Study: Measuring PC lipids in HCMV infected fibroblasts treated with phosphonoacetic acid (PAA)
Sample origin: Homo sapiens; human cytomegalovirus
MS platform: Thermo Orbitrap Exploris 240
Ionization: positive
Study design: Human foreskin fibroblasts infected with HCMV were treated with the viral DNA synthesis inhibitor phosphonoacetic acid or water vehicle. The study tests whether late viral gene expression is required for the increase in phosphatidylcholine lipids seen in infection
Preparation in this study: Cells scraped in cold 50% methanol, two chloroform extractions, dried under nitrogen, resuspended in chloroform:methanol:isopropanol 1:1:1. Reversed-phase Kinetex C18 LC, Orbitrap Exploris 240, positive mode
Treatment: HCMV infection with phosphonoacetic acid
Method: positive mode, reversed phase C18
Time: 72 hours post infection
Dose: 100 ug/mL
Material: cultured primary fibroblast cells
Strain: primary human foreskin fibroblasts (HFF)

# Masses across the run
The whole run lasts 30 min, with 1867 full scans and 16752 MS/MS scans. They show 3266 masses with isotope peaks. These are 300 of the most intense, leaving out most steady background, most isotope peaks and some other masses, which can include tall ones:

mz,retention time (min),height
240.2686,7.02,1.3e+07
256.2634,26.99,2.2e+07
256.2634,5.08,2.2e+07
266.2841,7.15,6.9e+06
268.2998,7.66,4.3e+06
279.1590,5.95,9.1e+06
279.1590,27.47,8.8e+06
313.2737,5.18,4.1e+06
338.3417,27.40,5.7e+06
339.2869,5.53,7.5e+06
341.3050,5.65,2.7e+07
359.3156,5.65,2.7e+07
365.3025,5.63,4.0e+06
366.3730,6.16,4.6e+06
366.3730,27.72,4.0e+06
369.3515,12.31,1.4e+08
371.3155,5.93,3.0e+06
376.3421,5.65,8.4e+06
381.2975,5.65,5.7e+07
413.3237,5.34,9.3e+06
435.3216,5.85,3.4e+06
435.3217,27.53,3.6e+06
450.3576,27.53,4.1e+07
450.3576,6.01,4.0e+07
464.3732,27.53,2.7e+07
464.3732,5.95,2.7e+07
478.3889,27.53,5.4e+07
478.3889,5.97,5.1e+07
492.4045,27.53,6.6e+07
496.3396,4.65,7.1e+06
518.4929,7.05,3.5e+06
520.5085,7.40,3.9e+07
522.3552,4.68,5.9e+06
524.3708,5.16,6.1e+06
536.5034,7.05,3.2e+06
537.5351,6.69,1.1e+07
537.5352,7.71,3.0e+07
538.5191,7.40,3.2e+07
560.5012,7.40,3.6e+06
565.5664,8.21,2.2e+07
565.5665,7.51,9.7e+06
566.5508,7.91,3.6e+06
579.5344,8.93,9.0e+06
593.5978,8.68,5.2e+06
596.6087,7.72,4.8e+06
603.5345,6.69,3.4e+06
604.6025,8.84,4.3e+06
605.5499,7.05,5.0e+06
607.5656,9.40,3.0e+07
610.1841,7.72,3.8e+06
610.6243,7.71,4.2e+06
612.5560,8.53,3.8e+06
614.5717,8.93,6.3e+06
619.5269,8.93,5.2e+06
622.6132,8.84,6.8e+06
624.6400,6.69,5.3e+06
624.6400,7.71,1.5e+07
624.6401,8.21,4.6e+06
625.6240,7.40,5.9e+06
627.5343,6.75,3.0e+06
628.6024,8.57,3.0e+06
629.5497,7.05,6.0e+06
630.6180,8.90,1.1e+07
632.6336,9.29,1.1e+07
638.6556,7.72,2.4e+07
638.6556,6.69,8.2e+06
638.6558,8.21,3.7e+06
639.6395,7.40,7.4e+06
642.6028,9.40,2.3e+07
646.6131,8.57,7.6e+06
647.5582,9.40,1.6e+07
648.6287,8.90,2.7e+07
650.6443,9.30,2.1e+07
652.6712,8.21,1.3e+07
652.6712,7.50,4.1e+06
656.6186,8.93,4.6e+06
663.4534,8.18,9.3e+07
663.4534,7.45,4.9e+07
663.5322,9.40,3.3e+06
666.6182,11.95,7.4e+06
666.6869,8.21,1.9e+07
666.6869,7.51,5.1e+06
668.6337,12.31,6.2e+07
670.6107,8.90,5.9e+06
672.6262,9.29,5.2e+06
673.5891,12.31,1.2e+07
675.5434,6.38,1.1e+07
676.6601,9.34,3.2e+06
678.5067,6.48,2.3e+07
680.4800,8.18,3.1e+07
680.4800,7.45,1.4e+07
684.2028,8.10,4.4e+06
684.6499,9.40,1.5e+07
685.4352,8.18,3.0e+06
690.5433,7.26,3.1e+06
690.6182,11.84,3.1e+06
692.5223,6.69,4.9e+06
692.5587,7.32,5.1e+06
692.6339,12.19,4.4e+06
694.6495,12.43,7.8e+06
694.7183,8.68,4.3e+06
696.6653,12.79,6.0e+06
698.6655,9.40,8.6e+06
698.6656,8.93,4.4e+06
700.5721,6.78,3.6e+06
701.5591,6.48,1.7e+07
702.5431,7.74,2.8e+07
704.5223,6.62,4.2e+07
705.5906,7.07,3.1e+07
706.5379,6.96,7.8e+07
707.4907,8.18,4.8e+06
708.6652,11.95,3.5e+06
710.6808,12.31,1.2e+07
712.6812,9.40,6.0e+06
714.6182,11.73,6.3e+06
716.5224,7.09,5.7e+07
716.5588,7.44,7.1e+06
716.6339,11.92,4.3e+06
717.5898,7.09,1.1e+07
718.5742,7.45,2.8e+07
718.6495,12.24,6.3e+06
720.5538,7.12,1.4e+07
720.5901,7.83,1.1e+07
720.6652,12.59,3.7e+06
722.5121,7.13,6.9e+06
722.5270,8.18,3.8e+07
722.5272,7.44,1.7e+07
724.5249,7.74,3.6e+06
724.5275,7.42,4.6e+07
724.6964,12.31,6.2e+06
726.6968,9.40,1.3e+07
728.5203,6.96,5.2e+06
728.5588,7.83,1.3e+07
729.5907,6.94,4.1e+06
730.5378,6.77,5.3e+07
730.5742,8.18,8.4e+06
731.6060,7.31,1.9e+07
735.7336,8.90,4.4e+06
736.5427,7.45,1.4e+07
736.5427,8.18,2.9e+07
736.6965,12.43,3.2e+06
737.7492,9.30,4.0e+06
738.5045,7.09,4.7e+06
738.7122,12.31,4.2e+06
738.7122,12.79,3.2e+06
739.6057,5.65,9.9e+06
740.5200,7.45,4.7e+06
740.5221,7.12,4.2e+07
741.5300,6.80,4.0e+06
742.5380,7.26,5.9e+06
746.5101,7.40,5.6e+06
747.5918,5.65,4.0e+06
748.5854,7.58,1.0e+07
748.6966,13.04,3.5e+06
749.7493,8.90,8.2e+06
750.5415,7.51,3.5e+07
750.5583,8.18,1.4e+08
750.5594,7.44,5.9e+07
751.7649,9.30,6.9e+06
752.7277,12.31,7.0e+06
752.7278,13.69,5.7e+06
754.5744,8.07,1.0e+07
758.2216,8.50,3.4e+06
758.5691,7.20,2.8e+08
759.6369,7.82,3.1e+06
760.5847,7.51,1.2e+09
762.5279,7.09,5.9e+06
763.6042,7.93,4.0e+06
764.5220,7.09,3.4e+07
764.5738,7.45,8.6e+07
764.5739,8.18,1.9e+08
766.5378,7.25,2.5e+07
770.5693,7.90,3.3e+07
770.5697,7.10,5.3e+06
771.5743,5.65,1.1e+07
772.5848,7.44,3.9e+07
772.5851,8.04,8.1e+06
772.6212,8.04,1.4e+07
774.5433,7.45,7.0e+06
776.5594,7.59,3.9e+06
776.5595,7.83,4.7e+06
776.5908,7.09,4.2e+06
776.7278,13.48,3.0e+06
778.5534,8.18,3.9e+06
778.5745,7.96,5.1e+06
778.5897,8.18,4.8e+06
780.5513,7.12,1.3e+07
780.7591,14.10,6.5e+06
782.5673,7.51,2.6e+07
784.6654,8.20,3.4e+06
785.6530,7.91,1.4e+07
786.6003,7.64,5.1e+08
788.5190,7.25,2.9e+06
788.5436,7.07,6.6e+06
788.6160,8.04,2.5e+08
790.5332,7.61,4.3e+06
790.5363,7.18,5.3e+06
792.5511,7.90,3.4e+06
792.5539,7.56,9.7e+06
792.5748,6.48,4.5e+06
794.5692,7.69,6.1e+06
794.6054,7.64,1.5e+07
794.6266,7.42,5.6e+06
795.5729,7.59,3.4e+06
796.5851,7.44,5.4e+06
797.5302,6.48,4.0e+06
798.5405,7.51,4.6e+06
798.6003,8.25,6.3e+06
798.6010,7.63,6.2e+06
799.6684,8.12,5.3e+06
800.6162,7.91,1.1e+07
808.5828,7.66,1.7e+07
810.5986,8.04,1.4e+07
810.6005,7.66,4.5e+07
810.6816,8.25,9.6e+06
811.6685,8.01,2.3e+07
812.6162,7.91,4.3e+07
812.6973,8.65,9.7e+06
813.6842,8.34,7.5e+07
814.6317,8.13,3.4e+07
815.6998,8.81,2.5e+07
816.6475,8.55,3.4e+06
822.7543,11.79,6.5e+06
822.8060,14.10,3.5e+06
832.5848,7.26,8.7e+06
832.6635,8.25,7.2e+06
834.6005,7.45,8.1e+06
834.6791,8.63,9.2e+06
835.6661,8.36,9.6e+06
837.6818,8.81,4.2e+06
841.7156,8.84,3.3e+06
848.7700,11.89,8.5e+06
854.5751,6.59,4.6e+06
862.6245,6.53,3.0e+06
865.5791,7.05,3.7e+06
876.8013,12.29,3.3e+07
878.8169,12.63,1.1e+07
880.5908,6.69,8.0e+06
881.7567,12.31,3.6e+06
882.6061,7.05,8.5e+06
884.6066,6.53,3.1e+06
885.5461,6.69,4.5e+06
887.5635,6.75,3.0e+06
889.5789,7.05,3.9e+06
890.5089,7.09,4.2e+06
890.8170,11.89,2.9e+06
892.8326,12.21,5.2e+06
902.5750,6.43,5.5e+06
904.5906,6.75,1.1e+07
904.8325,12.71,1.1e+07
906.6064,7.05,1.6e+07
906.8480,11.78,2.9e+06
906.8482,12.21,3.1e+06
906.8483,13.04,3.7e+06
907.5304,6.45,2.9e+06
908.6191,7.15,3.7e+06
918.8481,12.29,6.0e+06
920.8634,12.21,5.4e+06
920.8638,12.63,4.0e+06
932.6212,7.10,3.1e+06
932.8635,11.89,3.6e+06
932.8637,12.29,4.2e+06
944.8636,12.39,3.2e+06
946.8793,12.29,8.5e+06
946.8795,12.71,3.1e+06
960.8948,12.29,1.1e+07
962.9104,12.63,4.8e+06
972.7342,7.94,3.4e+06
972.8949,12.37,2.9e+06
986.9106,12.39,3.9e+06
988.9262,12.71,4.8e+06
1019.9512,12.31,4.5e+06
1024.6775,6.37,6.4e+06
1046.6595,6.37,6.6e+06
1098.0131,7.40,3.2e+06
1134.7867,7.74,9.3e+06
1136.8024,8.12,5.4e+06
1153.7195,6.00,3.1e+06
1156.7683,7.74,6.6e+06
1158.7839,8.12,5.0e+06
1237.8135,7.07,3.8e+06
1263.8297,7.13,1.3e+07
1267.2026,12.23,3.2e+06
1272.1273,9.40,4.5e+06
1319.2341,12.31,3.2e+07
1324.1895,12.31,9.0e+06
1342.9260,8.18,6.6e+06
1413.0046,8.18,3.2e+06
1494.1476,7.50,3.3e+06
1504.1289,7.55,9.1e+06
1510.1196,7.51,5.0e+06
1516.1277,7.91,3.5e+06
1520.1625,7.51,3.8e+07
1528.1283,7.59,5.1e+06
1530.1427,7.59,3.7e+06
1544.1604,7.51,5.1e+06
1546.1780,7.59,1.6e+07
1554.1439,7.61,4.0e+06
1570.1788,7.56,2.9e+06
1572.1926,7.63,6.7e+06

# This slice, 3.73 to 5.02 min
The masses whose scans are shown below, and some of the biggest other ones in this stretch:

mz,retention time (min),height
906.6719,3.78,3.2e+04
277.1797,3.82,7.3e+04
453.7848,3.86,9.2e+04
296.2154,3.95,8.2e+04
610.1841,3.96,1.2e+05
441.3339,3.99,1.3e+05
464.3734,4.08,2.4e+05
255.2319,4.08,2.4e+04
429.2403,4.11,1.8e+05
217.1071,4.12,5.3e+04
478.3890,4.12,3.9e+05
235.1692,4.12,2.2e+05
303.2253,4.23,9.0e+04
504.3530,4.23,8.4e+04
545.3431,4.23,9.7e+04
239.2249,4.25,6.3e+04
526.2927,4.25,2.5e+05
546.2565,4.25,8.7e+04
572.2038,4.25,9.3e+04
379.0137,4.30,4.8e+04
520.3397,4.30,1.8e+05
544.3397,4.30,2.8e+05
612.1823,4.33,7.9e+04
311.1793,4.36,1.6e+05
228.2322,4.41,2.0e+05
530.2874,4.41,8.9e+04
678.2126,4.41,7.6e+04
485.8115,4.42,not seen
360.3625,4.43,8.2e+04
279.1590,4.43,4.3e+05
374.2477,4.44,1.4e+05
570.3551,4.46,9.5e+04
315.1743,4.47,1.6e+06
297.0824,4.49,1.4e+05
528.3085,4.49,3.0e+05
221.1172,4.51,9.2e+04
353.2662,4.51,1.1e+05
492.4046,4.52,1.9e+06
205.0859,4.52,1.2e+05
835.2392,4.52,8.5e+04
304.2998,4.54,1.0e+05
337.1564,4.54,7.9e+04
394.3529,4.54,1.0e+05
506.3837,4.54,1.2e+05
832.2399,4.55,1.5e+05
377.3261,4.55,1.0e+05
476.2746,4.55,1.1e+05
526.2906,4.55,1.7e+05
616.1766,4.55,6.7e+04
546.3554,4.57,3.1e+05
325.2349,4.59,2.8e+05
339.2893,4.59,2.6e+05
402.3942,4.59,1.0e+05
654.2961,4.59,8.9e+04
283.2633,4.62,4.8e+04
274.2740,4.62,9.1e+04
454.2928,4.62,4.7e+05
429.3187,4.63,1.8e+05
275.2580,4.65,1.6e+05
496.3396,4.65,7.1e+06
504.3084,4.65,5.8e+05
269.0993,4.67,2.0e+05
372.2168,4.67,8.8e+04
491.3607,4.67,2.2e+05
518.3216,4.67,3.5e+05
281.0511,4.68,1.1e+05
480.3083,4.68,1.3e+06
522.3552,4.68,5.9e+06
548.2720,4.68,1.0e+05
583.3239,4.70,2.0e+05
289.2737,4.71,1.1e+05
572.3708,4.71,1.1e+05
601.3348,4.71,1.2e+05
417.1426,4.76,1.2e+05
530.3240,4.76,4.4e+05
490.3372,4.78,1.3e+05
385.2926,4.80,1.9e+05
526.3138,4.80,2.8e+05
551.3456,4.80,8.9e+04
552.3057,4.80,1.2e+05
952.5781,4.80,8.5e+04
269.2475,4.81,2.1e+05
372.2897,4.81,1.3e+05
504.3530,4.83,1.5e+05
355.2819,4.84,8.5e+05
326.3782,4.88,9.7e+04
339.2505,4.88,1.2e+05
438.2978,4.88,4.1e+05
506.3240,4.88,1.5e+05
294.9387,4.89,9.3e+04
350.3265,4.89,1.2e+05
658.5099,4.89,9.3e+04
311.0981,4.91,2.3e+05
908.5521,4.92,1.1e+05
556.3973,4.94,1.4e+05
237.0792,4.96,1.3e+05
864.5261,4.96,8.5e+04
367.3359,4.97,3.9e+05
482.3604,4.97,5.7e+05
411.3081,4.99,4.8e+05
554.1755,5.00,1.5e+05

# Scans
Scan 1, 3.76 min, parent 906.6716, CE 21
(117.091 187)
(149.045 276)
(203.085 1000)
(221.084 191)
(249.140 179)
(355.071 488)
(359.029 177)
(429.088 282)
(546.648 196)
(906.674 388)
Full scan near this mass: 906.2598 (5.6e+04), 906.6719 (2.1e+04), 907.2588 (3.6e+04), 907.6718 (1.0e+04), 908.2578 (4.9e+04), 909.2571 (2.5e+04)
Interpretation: Ion formula probably C45H96NO16+. This spectrum alone may not be enough to confirm it. Estimated probability 0.66. The spectrum may be mixed.
Fragment ions:
- 117.091 C6H13O2+
- 149.045 C5H9O5+
- 203.085 C16H11+
- 221.084 C15H11NO+•
- 906.674 precursor
Candidates for C45H92O16 [M+NH4]+, with the chance of each:
- CCCCCCCCCCCCCCCOCCOCCOCCOCCOCCOCCOCCOCCOCCOCCOCCOCCOCCOCCOCCO, p=30%
- something else, p=70%

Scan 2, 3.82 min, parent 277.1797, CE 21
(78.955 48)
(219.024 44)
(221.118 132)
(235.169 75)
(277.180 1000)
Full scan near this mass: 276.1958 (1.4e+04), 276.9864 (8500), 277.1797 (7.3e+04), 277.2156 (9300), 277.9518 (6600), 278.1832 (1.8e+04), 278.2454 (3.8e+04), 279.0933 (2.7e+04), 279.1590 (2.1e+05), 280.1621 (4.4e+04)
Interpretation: The ion is C17H25O3+. Estimated probability 0.96.
Fragment ions:
- 221.118 C13H17O3+
- 235.169 C15H23O2+
- 277.180 precursor

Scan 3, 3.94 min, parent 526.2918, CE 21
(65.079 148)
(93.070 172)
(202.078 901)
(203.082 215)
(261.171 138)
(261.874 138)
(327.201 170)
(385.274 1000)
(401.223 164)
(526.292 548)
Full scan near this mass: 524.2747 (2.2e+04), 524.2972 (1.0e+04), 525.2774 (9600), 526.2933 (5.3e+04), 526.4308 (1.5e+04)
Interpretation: lysophosphatidylethanolamine; LPE 22:6; C27H44NO7P; [M+H]+. The chain is known only by its carbons and double bonds.
Fragment ions:
- 93.070 C7H9+
- 261.171 C16H23NO2+•
- 385.274 C25H37O3+
- 401.223 C24H34O3P+
- 526.292 precursor

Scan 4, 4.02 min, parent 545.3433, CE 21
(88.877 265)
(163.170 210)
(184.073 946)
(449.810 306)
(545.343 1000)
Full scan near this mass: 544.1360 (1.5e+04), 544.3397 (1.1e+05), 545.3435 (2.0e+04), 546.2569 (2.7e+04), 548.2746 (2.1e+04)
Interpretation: Ion formula probably C28H51NO7P+. What was isolated is the M+1 isotope of that ion. Estimated probability 0.89.

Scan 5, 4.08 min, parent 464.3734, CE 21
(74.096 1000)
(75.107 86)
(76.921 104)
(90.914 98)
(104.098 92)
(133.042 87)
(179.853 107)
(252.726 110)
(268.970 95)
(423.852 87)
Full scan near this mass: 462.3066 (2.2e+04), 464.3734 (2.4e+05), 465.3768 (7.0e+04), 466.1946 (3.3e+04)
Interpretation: Ion formula probably C28H50NO4+. Estimated probability 0.85.
Fragment ions:
- 74.096 C4H12N+

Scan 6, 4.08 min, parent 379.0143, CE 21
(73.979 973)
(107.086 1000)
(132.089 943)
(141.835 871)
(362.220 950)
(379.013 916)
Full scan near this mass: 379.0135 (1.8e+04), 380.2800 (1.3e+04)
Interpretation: Reads as inorganic or metal-containing ion. This scan alone may not settle the call. Estimated probability 0.78.

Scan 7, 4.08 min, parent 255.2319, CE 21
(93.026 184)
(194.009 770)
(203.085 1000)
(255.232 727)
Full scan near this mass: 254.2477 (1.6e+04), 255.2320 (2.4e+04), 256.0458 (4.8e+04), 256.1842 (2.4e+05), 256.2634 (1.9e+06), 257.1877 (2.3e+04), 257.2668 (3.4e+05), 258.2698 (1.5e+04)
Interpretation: Ion formula probably C16H31O2+. Much of the strong signal is not assigned to this ion.

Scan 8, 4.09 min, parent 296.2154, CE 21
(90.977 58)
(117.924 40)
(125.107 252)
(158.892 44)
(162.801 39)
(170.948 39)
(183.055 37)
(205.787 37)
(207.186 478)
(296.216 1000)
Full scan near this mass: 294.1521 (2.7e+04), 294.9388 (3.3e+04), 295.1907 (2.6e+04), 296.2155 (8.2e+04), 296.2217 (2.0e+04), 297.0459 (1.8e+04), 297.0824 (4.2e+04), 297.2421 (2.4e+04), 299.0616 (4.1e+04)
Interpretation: Candidate ion formulas, none certain: C16H30N3S+ 0.35.

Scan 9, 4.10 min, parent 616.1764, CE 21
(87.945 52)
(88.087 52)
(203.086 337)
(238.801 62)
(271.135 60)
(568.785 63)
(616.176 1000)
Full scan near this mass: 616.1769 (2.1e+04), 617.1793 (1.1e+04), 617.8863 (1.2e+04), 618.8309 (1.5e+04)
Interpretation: Candidate ion formulas, none certain: C35H29F3NO4S+ 0.10.

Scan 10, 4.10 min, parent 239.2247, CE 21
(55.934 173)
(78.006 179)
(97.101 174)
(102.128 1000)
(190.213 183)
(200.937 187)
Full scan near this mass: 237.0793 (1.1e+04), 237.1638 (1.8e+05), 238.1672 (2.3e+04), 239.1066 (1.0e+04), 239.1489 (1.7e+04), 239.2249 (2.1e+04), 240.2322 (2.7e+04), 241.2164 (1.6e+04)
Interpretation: Unknown. The spectrum may be mixed.

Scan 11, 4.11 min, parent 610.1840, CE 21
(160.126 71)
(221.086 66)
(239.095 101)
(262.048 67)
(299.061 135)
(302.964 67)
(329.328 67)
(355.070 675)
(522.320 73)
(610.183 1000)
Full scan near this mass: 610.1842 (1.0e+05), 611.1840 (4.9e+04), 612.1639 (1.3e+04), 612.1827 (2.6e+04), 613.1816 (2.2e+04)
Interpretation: Reads as siloxane background ion. Estimated probability 0.95.

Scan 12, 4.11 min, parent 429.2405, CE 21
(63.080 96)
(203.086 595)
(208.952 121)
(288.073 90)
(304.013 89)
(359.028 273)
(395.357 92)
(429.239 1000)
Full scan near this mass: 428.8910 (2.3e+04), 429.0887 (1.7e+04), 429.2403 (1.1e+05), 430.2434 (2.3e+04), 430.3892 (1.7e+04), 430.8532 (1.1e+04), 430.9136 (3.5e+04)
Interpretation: Reads as siloxane background ion. This scan alone may not settle the call. Estimated probability 0.93.

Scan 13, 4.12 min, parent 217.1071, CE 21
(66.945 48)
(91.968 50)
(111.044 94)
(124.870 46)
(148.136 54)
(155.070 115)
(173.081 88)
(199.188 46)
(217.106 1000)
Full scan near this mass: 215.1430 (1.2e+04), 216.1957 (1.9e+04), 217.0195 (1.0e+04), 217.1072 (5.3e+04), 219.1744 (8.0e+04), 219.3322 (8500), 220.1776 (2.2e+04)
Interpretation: Ion formula probably C10H17O5+. This scan alone may not settle the call. Estimated probability 0.79.
Fragment ions:
- 111.044 C6H7O2+
- 155.070 C8H11O3+
- 173.081 C8H13O4+
- 217.106 precursor
Candidates for C10H16O5 [M+H]+, with the chance of each:
- Lactone G (AA-DEG), O=C1CCCCC(=O)OCCOCCO1, p=10%
- CC1OC2OC(C)C3OC(C)OC3C2O1, p=4%
- something else, p=86%

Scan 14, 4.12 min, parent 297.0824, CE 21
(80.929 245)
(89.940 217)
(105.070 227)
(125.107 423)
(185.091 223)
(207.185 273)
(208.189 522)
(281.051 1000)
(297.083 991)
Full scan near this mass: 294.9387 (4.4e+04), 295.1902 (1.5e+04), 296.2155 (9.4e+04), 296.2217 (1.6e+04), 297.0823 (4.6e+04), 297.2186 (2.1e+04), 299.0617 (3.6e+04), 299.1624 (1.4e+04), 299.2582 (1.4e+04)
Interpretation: Reads as siloxane background ion. This scan alone may not settle the call. Estimated probability 0.93.

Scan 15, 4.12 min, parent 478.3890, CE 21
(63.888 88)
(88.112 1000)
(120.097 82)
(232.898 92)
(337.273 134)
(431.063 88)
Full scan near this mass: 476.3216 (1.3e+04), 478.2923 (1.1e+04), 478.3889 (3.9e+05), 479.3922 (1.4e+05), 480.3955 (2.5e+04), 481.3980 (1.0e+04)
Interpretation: Ion formula probably C29H52NO4+. Estimated probability 0.86. Class: Steroids and steroid derivatives.
Fragment ions:
- 88.112 C5H14N+
- 337.273 C21H37O3+

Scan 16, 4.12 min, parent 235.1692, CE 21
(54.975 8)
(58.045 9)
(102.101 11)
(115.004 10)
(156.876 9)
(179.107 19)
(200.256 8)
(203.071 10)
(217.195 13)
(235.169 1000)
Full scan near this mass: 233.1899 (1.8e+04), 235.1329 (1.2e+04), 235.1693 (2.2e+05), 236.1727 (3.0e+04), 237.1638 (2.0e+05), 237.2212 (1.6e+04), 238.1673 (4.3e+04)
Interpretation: Ion formula probably C15H23O2+.

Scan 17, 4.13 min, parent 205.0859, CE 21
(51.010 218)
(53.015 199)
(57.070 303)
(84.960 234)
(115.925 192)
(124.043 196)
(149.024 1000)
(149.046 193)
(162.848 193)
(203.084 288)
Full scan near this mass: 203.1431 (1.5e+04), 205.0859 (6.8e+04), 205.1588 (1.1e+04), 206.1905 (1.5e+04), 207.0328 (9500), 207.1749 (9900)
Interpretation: Ion formula probably C12H13O3+.

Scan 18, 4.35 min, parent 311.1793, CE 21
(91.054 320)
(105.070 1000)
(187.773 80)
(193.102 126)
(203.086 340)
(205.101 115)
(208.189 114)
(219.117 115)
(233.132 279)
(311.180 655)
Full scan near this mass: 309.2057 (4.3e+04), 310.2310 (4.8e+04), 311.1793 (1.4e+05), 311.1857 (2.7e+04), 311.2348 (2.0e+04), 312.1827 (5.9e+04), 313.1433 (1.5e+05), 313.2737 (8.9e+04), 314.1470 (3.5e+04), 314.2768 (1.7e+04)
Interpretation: The ion is best explained as C24H23+.
Fragment ions:
- 91.054 C7H7+
- 105.070 C8H9+
- 193.102 C15H13+
- 203.086 C16H11+
- 205.101 C16H13+
- 219.117 C17H15+
- 233.132 C18H17+
- 311.180 precursor

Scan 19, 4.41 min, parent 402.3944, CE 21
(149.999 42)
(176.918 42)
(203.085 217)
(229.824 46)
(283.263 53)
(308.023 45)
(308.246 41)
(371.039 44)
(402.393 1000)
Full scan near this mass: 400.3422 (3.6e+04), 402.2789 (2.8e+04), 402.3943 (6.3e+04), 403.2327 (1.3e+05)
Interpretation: Candidate ion formulas, none certain: C24H52NO3+ 0.11.

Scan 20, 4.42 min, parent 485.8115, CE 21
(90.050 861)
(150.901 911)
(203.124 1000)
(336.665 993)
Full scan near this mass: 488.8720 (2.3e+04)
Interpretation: Reads as inorganic or metal-containing ion. This scan alone may not settle the call. Estimated probability 0.78.

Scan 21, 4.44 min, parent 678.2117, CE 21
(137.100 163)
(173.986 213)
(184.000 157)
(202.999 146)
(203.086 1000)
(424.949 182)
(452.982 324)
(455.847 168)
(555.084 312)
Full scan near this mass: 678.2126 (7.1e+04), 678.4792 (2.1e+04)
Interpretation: Formula C33H30F3N7O4S ([M+H]+), rings plus double bonds: 21. No structure assigned.
Fragment ions:
- 173.986 C5H4NO4S+
- 555.084 C30H16F3N3O3S+•

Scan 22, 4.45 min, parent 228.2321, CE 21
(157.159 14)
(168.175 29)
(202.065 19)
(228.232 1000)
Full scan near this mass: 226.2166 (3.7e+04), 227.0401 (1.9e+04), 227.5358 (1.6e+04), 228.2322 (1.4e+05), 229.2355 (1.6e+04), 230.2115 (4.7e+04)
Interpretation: Likely formula C14H29NO ([M+H]+, ion C14H30NO+). Estimated probability 0.71.
Fragment ions:
- 157.159 C10H21O+
- 168.175 C11H22N+
- 228.232 precursor

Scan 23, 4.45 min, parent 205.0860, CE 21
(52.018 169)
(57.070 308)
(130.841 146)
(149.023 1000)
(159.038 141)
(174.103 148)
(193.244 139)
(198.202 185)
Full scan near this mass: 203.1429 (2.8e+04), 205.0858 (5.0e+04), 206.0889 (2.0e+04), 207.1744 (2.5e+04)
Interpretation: Precursor loses C4H8 to 149.023.

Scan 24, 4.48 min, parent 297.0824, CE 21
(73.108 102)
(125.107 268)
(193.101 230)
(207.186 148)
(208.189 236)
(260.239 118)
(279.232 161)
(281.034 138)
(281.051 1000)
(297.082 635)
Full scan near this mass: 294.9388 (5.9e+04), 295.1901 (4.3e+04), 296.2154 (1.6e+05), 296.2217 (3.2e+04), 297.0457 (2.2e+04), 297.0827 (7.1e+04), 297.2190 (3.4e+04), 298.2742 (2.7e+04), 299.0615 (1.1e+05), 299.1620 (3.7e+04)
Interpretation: Reads as siloxane background ion. This scan alone may not settle the call. Estimated probability 0.93.

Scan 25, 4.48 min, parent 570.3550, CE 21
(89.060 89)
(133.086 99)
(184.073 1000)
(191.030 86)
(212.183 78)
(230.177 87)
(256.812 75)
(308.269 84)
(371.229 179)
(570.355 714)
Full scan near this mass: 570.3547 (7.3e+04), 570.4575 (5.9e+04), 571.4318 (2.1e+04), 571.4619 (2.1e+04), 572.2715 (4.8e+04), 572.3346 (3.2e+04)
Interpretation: Likely formula C30H52NO7P ([M+H]+, ion C30H53NO7P+). Estimated probability 0.81.
Fragment ions:
- 184.073 C5H15NO4P+
- 570.355 precursor

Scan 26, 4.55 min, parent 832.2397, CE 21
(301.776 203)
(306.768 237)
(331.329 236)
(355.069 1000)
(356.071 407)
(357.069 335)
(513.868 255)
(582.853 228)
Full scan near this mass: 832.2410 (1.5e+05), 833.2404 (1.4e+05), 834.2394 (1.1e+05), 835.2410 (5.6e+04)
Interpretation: Reads as siloxane background ion. This scan alone may not settle the call. Estimated probability 0.93.

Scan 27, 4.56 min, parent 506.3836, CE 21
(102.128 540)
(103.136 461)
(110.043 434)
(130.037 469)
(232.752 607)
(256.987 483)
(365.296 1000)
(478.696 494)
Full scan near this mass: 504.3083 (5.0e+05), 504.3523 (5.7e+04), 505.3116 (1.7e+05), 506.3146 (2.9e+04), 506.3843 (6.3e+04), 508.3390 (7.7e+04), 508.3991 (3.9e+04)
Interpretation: Ion formula probably C30H52NO5+. This scan alone may not settle the call. Much of the strong signal is not assigned to this ion.

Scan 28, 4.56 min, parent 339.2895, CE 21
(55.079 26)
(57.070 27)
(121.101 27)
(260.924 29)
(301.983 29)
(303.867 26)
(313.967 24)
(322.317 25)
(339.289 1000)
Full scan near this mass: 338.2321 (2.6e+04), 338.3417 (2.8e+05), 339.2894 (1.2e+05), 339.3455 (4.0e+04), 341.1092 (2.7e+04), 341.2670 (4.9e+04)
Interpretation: The ion is C21H39O3+. This scan alone may not settle the call.

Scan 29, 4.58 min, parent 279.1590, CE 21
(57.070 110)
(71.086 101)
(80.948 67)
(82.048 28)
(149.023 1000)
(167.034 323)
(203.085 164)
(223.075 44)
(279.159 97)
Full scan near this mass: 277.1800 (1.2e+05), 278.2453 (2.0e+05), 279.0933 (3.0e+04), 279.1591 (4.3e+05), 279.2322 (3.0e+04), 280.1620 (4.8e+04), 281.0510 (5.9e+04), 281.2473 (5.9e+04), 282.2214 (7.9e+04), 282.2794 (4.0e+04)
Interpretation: [M+H]+ of C16H22O4; best candidate, uncertain: MEHP, CCCCC(CC)COC(=O)c1ccccc1C(=O)O. Estimated probability 0.66. Class: Benzene and substituted derivatives.
Fragment ions:
- 57.070 C4H9+
- 71.086 C5H11+
- 149.023 C8H5O3+
- 167.034 C8H7O4+
- 279.159 precursor
Candidates for C16H22O4 [M+H]+, with the chance of each:
- MEHP, CCCCC(CC)COC(=O)c1ccccc1C(=O)O, p=66%
- Octyl hydrogen phthalate, CCCCCCCCOC(=O)c1ccccc1C(=O)O, p=4%
- something else, p=30%

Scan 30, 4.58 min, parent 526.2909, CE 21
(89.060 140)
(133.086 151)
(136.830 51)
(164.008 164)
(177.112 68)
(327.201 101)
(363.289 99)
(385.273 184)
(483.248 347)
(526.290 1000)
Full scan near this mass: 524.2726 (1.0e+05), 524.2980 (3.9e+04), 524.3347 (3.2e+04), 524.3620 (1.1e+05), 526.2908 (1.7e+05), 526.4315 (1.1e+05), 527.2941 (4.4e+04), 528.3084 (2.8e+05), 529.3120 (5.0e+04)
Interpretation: A weak lead: PE O-20:3, C25H46NO7P, [M+Na]+. Estimated probability 0.51.
Fragment ions:
- 164.008 C2H8NNaO4P+
- 363.289 C23H39O3+
- 483.248 C23H41NaO7P+
- 526.290 precursor

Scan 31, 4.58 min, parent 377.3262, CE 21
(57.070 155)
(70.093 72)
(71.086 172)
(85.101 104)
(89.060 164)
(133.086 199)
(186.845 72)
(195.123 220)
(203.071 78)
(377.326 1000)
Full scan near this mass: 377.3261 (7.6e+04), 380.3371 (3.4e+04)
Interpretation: The ion is C21H45O5+. Estimated probability 1.00.
Fragment ions:
- 57.070 C4H9+
- 71.086 C5H11+
- 85.101 C6H13+
- 195.123 C8H19O5+
- 377.326 precursor

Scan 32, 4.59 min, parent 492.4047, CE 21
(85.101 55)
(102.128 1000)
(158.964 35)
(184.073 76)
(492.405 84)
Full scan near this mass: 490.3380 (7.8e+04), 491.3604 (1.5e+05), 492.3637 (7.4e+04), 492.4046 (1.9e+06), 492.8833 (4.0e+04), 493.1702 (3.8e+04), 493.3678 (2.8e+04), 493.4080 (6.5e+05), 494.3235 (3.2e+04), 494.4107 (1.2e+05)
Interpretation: Ion formula probably C30H54NO4+. Estimated probability 0.81.
Fragment ions:
- 85.101 C6H13+
- 492.405 precursor

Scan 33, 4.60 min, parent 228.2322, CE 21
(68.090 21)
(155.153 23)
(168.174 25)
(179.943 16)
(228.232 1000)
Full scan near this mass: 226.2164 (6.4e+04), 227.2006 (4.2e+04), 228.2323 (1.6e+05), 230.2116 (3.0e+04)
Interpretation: Ion formula probably C14H30NO+.

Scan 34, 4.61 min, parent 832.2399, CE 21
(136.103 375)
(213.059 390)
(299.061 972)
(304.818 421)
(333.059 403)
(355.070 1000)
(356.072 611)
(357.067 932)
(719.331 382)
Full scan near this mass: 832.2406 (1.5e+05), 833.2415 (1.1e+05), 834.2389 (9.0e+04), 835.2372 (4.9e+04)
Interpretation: Reads as siloxane background ion. This scan alone may not settle the call. Estimated probability 0.93.

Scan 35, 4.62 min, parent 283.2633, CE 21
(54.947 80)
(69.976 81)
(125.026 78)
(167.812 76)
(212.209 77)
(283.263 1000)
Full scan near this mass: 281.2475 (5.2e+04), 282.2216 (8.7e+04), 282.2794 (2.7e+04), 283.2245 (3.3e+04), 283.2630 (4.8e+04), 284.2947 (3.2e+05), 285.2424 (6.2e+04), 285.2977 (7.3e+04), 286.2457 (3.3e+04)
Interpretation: Ion formula probably C18H35O2+.

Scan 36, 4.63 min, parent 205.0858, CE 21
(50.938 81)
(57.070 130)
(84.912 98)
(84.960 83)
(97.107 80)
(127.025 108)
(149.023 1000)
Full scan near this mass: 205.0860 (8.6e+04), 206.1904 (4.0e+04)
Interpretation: The ion is C12H13O3+. Estimated probability 0.97.
Fragment ions:
- 57.070 C4H9+
- 149.023 C8H5O3+

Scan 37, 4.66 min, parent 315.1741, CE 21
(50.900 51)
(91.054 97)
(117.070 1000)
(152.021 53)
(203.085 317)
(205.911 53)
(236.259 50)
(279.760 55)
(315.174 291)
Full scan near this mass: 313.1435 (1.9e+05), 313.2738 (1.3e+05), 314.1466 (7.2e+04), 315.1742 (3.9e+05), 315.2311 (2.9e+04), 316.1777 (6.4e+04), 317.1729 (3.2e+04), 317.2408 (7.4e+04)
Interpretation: Ion formula probably C23H23O+. This scan alone may not settle the call. Estimated probability 0.76.
Fragment ions:
- 91.054 C7H7+
- 117.070 C9H9+
- 203.085 C16H11+
- 315.174 precursor

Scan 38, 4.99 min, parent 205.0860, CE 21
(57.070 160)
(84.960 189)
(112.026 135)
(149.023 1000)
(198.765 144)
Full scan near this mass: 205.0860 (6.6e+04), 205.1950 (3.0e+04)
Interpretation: The ion is C12H13O3+. Estimated probability 0.93.
Fragment ions:
- 57.070 C4H9+
- 149.023 C8H5O3+

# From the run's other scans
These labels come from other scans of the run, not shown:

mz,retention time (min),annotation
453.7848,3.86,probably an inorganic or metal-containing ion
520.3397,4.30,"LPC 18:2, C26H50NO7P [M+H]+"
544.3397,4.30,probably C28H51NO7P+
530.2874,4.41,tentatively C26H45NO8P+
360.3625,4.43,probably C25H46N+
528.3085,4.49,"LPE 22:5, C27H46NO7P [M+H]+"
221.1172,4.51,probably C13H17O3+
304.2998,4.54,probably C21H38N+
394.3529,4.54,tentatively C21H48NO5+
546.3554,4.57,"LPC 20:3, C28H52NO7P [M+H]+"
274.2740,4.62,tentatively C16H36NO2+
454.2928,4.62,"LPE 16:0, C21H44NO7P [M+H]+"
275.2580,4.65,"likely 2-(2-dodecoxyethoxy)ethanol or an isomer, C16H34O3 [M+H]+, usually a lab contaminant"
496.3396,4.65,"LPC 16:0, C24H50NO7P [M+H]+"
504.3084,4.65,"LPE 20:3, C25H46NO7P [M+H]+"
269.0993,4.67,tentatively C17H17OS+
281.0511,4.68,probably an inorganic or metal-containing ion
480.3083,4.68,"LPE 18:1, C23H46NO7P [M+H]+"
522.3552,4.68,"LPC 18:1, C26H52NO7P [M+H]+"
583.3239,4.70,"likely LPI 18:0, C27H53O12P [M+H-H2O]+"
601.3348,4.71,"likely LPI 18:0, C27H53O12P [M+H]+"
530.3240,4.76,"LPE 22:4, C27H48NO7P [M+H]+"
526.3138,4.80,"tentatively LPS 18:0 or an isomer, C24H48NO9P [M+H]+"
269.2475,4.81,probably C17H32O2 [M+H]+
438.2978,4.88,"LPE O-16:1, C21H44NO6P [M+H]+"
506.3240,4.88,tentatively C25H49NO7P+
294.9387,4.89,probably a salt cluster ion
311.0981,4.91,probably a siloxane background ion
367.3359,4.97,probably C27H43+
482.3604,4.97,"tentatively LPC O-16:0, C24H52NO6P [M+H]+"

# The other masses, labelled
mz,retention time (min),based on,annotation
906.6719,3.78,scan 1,tentatively C45H96NO16+ (the spectrum may be mixed)
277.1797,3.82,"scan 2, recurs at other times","C17H25O3+ (perhaps background, or a peak's tail)"
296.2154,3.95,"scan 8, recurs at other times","unknown (perhaps background, or a peak's tail)"
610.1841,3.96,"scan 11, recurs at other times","probably a siloxane background ion (perhaps background, or a peak's tail)"
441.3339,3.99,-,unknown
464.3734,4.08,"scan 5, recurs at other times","tentatively C28H50NO4+ (perhaps background, or a peak's tail)"
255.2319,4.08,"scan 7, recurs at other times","tentatively C16H31O2+ (the spectrum may be mixed) (perhaps background, or a peak's tail)"
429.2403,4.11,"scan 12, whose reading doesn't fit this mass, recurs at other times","unknown (perhaps background, or a peak's tail)"
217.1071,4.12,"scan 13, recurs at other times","tentatively C10H17O5+ (perhaps background, or a peak's tail)"
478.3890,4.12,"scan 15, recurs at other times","tentatively C29H52NO4+ (perhaps background, or a peak's tail)"
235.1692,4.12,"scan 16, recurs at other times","tentatively C15H23O2+ (perhaps background, or a peak's tail)"
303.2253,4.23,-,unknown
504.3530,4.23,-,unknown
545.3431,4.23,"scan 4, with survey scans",probably an isotope peak of 544.3397
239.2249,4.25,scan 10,unknown
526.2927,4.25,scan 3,"LPE 22:6, C27H44NO7P [M+H]+"
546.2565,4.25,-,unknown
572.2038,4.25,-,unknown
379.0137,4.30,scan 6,probably an inorganic or metal-containing ion
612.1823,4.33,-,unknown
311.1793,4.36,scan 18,C24H23+
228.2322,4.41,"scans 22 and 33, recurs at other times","probably C14H29NO [M+H]+ (perhaps background, or a peak's tail)"
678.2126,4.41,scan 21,probably C33H30F3N7O4S [M+H]+
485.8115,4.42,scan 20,"probably an inorganic or metal-containing ion (not in the survey scan, so doubtful)"
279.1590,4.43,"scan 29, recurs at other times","tentatively MEHP, C16H22O4 [M+H]+, usually a lab contaminant (perhaps background, or a peak's tail)"
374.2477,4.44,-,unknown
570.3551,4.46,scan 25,probably C30H52NO7P [M+H]+
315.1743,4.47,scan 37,tentatively C23H23O+
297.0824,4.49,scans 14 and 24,probably a siloxane background ion
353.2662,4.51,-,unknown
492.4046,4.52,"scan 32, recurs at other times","tentatively C30H54NO4+ (perhaps background, or a peak's tail)"
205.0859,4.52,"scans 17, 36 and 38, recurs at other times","tentatively C12H13O3+ (perhaps background, or a peak's tail)"
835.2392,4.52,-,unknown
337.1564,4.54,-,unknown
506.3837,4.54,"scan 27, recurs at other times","tentatively C30H52NO5+ (the spectrum may be mixed) (perhaps background, or a peak's tail)"
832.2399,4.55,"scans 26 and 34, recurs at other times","probably a siloxane background ion (perhaps background, or a peak's tail)"
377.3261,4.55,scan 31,C21H45O5+
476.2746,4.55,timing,probably [M+Na]+ of the molecule that gives 454.2928 (LPE 16:0)
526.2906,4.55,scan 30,"tentatively PE O-20:3, C25H46NO7P [M+Na]+"
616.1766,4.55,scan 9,unknown
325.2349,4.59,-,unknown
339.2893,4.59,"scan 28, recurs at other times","probably C21H39O3+ (perhaps background, or a peak's tail)"
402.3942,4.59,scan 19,unknown
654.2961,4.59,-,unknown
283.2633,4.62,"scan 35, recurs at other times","tentatively C18H35O2+ (perhaps background, or a peak's tail)"
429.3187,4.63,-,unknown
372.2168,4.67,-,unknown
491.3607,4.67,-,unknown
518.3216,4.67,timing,probably [M+Na]+ of the molecule that gives 496.3396 (LPC 16:0)
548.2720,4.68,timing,probably [M+2Na-H]+ of the molecule that gives 504.3084 (LPE 20:3)
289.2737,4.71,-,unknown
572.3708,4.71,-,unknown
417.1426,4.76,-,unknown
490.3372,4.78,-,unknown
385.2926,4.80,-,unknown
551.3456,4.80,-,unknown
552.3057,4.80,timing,probably [M+Na]+ of the molecule that gives 530.3240 (LPE 22:4)
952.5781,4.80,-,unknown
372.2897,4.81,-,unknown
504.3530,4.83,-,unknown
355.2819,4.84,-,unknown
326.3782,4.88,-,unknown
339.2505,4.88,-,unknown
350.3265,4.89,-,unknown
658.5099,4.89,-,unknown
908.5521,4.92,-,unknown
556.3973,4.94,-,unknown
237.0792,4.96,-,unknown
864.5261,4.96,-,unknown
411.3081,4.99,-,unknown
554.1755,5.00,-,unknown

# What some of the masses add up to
- At 4.62 min, 2 masses probably come from one molecule, LPE 16:0 (C21H44NO7P): 454.2928 [M+H]+ and 476.2746 [M+Na]+.
- At 4.65 min, 2 masses probably come from one molecule, LPC 16:0 (C24H50NO7P): 496.3396 [M+H]+ and 518.3216 [M+Na]+.
- At 4.65 min, 2 masses probably come from one molecule, LPE 20:3 (C25H46NO7P): 504.3084 [M+H]+ and 548.2720 [M+2Na-H]+.
- At 4.76 min, 2 masses probably come from one molecule, LPE 22:4 (C27H48NO7P): 530.3240 [M+H]+ and 552.3057 [M+Na]+.